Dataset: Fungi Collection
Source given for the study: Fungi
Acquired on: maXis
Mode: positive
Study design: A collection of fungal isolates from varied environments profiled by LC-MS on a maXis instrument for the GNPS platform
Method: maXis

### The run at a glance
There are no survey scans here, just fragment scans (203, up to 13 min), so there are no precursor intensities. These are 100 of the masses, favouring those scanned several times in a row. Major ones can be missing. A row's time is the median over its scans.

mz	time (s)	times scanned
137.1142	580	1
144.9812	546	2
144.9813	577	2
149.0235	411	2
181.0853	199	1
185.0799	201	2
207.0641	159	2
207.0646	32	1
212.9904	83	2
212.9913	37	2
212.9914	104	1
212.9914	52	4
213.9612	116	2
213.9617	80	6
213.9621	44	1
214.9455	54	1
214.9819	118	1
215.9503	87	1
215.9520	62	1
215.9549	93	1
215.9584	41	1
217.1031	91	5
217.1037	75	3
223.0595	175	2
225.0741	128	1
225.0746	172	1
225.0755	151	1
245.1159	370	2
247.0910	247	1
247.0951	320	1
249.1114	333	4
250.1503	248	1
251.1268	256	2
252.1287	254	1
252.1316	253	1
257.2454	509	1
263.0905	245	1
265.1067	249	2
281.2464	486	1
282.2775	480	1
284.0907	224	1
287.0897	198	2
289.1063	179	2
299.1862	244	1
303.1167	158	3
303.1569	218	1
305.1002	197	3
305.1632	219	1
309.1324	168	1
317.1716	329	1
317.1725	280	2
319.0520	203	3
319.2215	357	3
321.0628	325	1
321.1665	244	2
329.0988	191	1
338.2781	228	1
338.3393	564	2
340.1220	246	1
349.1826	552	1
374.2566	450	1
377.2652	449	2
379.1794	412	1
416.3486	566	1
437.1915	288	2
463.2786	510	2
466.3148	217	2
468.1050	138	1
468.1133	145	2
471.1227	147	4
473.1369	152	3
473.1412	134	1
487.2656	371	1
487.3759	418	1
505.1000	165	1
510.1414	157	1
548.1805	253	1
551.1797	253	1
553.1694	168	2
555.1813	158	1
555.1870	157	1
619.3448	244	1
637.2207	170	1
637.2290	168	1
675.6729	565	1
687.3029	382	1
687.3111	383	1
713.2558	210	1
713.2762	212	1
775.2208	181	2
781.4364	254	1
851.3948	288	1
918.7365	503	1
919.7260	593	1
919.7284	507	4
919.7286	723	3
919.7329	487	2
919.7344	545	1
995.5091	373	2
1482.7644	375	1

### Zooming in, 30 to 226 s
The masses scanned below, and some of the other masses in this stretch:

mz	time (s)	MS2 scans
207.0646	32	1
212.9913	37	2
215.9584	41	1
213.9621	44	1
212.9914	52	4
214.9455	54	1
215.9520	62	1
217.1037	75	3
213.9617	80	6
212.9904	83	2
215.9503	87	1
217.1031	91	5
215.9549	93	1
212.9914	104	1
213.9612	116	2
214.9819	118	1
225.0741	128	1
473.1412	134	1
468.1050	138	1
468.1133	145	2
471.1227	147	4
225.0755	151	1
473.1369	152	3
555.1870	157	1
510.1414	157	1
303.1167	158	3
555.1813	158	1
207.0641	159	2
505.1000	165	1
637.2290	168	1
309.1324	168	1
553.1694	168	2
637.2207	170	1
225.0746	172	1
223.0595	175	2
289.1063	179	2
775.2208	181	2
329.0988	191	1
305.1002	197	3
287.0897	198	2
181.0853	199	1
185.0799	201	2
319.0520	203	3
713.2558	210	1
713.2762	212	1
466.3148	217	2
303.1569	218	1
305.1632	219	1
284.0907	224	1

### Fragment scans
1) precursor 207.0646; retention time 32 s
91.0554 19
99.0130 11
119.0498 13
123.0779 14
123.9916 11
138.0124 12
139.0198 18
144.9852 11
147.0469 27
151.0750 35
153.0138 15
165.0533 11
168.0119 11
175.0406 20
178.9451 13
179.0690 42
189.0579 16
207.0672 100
Ion formula C11H11O4+; adduct and structure open.

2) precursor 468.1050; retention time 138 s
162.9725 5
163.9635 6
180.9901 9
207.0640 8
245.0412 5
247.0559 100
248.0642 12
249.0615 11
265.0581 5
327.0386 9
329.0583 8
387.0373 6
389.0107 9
Formula candidates: C17H23N3NaO9S+, score 0.12. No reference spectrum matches.

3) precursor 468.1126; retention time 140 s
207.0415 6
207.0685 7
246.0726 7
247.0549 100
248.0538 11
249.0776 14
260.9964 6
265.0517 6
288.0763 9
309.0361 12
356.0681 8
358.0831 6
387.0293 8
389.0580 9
No confident formula. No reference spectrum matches.

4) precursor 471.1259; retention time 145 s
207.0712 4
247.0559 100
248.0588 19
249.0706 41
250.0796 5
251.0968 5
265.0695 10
No confident formula. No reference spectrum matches.

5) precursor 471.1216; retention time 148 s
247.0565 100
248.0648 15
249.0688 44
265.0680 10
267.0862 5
Formula candidates: C19H23N2O12+, score 0.09. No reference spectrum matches.

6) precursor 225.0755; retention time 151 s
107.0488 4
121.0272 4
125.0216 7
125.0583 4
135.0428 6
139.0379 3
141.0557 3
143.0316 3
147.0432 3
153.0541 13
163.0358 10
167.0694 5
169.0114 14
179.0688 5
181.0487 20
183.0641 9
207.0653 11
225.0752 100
Likely formula C11H12O5 ([M+H]+, ion C11H13O5+). Confidence 0.92.
Peak formulas, by exact mass: 225.0752: C11H13O5+ precursor; 207.0653: C11H11O4+ (H2O lost); 183.0641: C9H11O4+ (C2H2O lost); 181.0487: C9H9O4+ (C2H4O lost); 179.0688: C10H11O3+ (CH2O2 lost); 169.0114: C7H5O5+ (C4H8 lost); 167.0694: C9H11O3+ (C2H2O2 lost); 153.0541: C8H9O3+ (C3H4O2 lost); 147.0432: C9H7O2+ (C2H6O3 lost); 141.0557: C7H9O3+ (C4H4O2 lost); 139.0379: C7H7O3+ (C4H6O2 lost); 135.0428: C8H7O2+ (C3H6O3 lost); 125.0583: C7H9O2+ (C4H4O3 lost); 125.0216: C6H5O3+ (C5H8O2 lost); 121.0272: C7H5O2+ (C4H8O3 lost); 107.0488: C7H7O+ (C4H6O4 lost)

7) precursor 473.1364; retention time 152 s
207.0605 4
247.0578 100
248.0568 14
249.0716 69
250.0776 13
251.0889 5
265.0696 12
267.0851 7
Formula candidates: C23H25N2O7S+, score 0.12. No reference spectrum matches.

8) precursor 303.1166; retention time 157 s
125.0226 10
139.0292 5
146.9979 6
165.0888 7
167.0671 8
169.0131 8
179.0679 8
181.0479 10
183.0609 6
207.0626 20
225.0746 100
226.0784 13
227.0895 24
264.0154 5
Formula candidates: C12H19N2O7+, score 0.20. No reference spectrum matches.

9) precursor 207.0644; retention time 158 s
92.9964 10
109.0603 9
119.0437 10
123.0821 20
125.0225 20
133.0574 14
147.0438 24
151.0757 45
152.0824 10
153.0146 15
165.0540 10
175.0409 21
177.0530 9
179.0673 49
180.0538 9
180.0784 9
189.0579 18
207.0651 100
Ion formula C11H11O4+; adduct and structure open.

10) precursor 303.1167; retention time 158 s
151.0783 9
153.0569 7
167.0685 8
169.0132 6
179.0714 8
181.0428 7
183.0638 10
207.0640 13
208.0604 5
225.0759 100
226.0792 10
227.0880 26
Formula candidates: C12H19N2O7+, score 0.12. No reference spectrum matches.

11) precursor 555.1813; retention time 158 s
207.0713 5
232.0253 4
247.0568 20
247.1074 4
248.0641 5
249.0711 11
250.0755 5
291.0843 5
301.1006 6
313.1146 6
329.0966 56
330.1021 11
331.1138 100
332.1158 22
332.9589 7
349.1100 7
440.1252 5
Formula candidates: C24H31N2O13+, score 0.14. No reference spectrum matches.

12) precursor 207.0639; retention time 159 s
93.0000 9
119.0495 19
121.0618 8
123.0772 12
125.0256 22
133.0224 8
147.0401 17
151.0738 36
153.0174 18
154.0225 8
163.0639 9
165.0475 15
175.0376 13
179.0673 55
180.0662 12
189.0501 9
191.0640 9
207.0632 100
Best ion formula, uncertain: C11H11O4+.

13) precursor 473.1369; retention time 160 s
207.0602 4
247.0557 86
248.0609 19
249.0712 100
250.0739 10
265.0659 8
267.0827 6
Formula candidates: C23H25N2O7S+, score 0.10. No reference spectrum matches.

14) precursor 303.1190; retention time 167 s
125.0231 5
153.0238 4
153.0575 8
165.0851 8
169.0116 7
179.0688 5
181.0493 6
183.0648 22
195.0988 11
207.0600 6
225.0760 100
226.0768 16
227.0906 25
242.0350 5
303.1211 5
Formula candidates: C12H19N2O7+, score 0.17. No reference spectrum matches.

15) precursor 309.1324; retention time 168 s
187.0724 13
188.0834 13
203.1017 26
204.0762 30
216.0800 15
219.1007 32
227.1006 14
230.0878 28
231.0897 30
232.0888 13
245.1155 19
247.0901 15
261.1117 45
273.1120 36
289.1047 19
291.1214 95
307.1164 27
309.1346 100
Best ion formula, uncertain: C16H21O6+. Confidence 0.74.
Structure candidates for C16H20O6 [M+H]+, most likely first: Monocerin, CCCC1CC2OC(=O)c3c(cc(OC)c(OC)c3O)C2O1 0.33; not listed 0.67
Peak formulas, by exact mass: 309.1346: C16H21O6+ precursor; 291.1214: C16H19O5+ (H2O lost); 273.1120: C16H17O4+ (2 H2O lost); 261.1117: C15H17O4+ (CH4O2 lost); 245.1155: C15H17O3+ (CH2O2 + H2O lost); 219.1007: C13H15O3+ (C3H6O3 lost)

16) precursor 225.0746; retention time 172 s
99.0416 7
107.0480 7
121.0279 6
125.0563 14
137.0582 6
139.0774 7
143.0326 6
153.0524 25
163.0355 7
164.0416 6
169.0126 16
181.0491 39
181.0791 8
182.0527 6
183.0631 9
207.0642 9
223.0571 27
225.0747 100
Best ion formula, uncertain: C11H13O5+.

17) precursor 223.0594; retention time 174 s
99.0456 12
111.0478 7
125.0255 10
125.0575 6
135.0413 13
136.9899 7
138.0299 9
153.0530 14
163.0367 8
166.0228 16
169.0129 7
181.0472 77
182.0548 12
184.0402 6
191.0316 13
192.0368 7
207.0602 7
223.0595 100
Best ion formula, uncertain: C11H11O5+. The call may need more than this one scan. Much of the strong signal is not assigned to this ion.

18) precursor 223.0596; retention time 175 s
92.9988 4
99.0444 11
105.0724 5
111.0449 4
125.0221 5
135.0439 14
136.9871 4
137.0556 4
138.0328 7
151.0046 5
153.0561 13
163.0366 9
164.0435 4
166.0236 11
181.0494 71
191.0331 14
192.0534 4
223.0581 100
Neutral losses: CH4O to 191.0331, C2H2O to 181.0494. No confident formula. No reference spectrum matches.

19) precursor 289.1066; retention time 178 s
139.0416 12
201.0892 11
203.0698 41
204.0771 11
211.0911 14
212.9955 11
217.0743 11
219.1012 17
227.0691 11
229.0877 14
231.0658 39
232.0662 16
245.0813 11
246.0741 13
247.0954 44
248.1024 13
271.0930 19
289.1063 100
Ion formula C16H17O5+; adduct and structure open.

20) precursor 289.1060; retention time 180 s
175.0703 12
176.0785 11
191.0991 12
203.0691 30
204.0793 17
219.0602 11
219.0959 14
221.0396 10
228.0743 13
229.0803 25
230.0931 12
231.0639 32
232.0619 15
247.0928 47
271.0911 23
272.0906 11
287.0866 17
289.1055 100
Best ion formula, uncertain: C16H17O5+.

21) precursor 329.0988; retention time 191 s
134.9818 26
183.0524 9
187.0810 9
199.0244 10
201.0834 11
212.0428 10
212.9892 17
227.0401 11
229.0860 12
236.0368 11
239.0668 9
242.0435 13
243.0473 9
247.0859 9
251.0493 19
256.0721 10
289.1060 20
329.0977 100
No confident formula. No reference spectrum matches.

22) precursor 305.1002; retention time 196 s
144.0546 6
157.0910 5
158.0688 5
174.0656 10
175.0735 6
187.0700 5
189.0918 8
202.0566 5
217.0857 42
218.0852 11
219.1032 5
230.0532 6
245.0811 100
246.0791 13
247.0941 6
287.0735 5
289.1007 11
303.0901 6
Likely formula C16H16O6 ([M+H]+, ion C16H17O6+). Confidence 0.83.
Peak formulas, by exact mass: 247.0941: C14H15O4+ (C2H2O2 lost); 245.0811: C14H13O4+ (C2H4O2 lost); 219.1032: C13H15O3+ (C3H2O3 lost); 217.0857: C13H13O3+ (C3H4O3 lost); 189.0918: C12H13O2+ (C4H4O4 lost); 175.0735: C11H11O2+ (C5H6O4 lost)

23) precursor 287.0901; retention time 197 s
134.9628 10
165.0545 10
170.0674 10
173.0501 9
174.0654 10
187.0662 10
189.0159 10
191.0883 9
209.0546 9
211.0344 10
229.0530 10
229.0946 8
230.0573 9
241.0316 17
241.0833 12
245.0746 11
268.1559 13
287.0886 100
Ion formula C16H15O5+; adduct and structure open. This ion alone may not settle the call.

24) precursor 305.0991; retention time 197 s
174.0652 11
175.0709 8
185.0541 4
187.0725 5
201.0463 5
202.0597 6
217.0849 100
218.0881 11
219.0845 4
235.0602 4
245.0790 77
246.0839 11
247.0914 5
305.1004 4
Likely formula C16H16O6 ([M+H]+, ion C16H17O6+). Confidence 0.85.
Peak formulas, by exact mass: 245.0790: C14H13O4+ (C2H4O2 lost); 235.0602: C12H11O5+ (C4H6O lost); 217.0849: C13H13O3+ (C3H4O3 lost)

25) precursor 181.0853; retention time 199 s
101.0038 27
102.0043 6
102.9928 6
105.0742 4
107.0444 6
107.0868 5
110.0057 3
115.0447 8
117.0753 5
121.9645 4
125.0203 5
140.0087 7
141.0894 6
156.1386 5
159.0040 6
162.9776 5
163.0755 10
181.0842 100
Best ion formula, uncertain: C10H13O3+.

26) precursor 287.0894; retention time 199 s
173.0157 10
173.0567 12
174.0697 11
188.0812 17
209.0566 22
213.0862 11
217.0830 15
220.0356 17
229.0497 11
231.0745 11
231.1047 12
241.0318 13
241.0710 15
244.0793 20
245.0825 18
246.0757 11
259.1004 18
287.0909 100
Best ion formula, uncertain: C16H15O5+. This ion alone may not settle the call. Much of the strong signal is not assigned to this ion.

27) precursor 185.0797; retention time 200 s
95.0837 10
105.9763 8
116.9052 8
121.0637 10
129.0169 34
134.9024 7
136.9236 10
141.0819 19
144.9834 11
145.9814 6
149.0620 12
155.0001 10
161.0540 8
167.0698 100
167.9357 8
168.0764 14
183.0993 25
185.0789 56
Likely formula C9H12O4 ([M+H]+, ion C9H13O4+). Confidence 0.82.
Peak formulas, by exact mass: 185.0789: C9H13O4+ precursor; 167.0698: C9H11O3+ (H2O lost); 129.0169: C5H5O4+ (C4H8 lost); 121.0637: C8H9O+ (CH2O2 + H2O lost)

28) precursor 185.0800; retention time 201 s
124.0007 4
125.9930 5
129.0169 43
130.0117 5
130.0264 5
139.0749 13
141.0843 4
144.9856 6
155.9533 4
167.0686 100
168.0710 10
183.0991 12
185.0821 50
Best ion formula, uncertain: C9H13O4+. Confidence 0.81.
Peak formulas, by exact mass: 185.0821: C9H13O4+ precursor; 167.0686: C9H11O3+ (H2O lost); 139.0749: C8H11O2+ (CH2O2 lost); 129.0169: C5H5O4+ (C4H8 lost)

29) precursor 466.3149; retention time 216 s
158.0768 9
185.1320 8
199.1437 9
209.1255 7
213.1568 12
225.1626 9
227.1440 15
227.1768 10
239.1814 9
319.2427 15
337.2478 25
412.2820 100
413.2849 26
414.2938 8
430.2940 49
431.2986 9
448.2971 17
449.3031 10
[M+H]+ of C26H43NO6. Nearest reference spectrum glycocholic acid, CC(CCC(=O)NCC(=O)O)C1CCC2C3C(O)CC4CC(O)CCC4(C)C3CC(O)C12C; the fit is partial, so an isomer is as likely. Compound class: Lipids and lipid-like molecules > Steroids and steroid derivatives.
Peak formulas, by exact mass: 430.2940: C26H40NO4+ (2 H2O lost); 412.2820: C26H38NO3+ (3 H2O lost); 319.2427: C24H31+; 239.1814: C18H23+; 227.1768: C17H23+; 227.1440: C16H19O+; 225.1626: C17H21+; 185.1320: C14H17+

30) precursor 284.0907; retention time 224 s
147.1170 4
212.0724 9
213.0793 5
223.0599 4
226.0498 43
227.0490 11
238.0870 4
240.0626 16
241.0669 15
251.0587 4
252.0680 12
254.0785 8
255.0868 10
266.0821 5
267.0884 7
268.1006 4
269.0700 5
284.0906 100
Likely formula C16H13NO4 ([M+H]+, ion C16H14NO4+). Confidence 0.82.
Peak formulas, by exact mass: 284.0906: C16H14NO4+ precursor; 266.0821: C16H12NO3+ (H2O lost); 254.0785: C15H12NO3+ (CH2O lost); 238.0870: C15H12NO2+ (CH2O2 lost); 226.0498: C13H8NO3+ (C3H6O lost); 212.0724: C13H10NO2+ (C3H4O2 lost)

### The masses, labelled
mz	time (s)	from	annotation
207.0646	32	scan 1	probably C11H11O4+
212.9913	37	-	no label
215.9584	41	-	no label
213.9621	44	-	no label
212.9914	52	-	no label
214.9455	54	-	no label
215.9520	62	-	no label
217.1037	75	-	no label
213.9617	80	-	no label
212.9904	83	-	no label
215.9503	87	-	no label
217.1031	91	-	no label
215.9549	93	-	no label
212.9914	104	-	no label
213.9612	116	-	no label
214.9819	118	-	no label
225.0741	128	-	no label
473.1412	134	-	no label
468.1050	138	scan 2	no label
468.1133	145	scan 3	no label
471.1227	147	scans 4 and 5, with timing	probably [2M+Na]+ of the molecule that gives 225.0755 (C11H12O5)
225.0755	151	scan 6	probably C11H12O5 [M+H]+
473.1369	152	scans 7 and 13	no label
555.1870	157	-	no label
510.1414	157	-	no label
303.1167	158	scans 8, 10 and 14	no label
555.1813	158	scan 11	no label
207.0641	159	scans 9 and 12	probably C11H11O4+
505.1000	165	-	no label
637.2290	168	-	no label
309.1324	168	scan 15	tentatively C16H21O6+
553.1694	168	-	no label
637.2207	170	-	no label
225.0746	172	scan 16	tentatively C11H13O5+
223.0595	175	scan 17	tentatively C11H11O5+ (the spectrum may be mixed)
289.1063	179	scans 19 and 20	probably C16H17O5+
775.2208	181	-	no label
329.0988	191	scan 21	no label
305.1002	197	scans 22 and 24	probably C16H16O6 [M+H]+
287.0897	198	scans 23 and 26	probably C16H15O5+
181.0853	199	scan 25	tentatively C10H13O3+
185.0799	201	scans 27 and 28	probably C9H12O4 [M+H]+
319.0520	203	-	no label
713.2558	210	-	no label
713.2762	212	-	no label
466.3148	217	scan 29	tentatively glycocholic acid or an isomer, C26H43NO6 [M+H]+
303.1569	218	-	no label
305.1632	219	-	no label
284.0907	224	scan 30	probably C16H13NO4 [M+H]+

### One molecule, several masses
- At 151 s, 2 masses probably come from one molecule, C11H12O5: 225.0755 [M+H]+ and 471.1227 [2M+Na]+.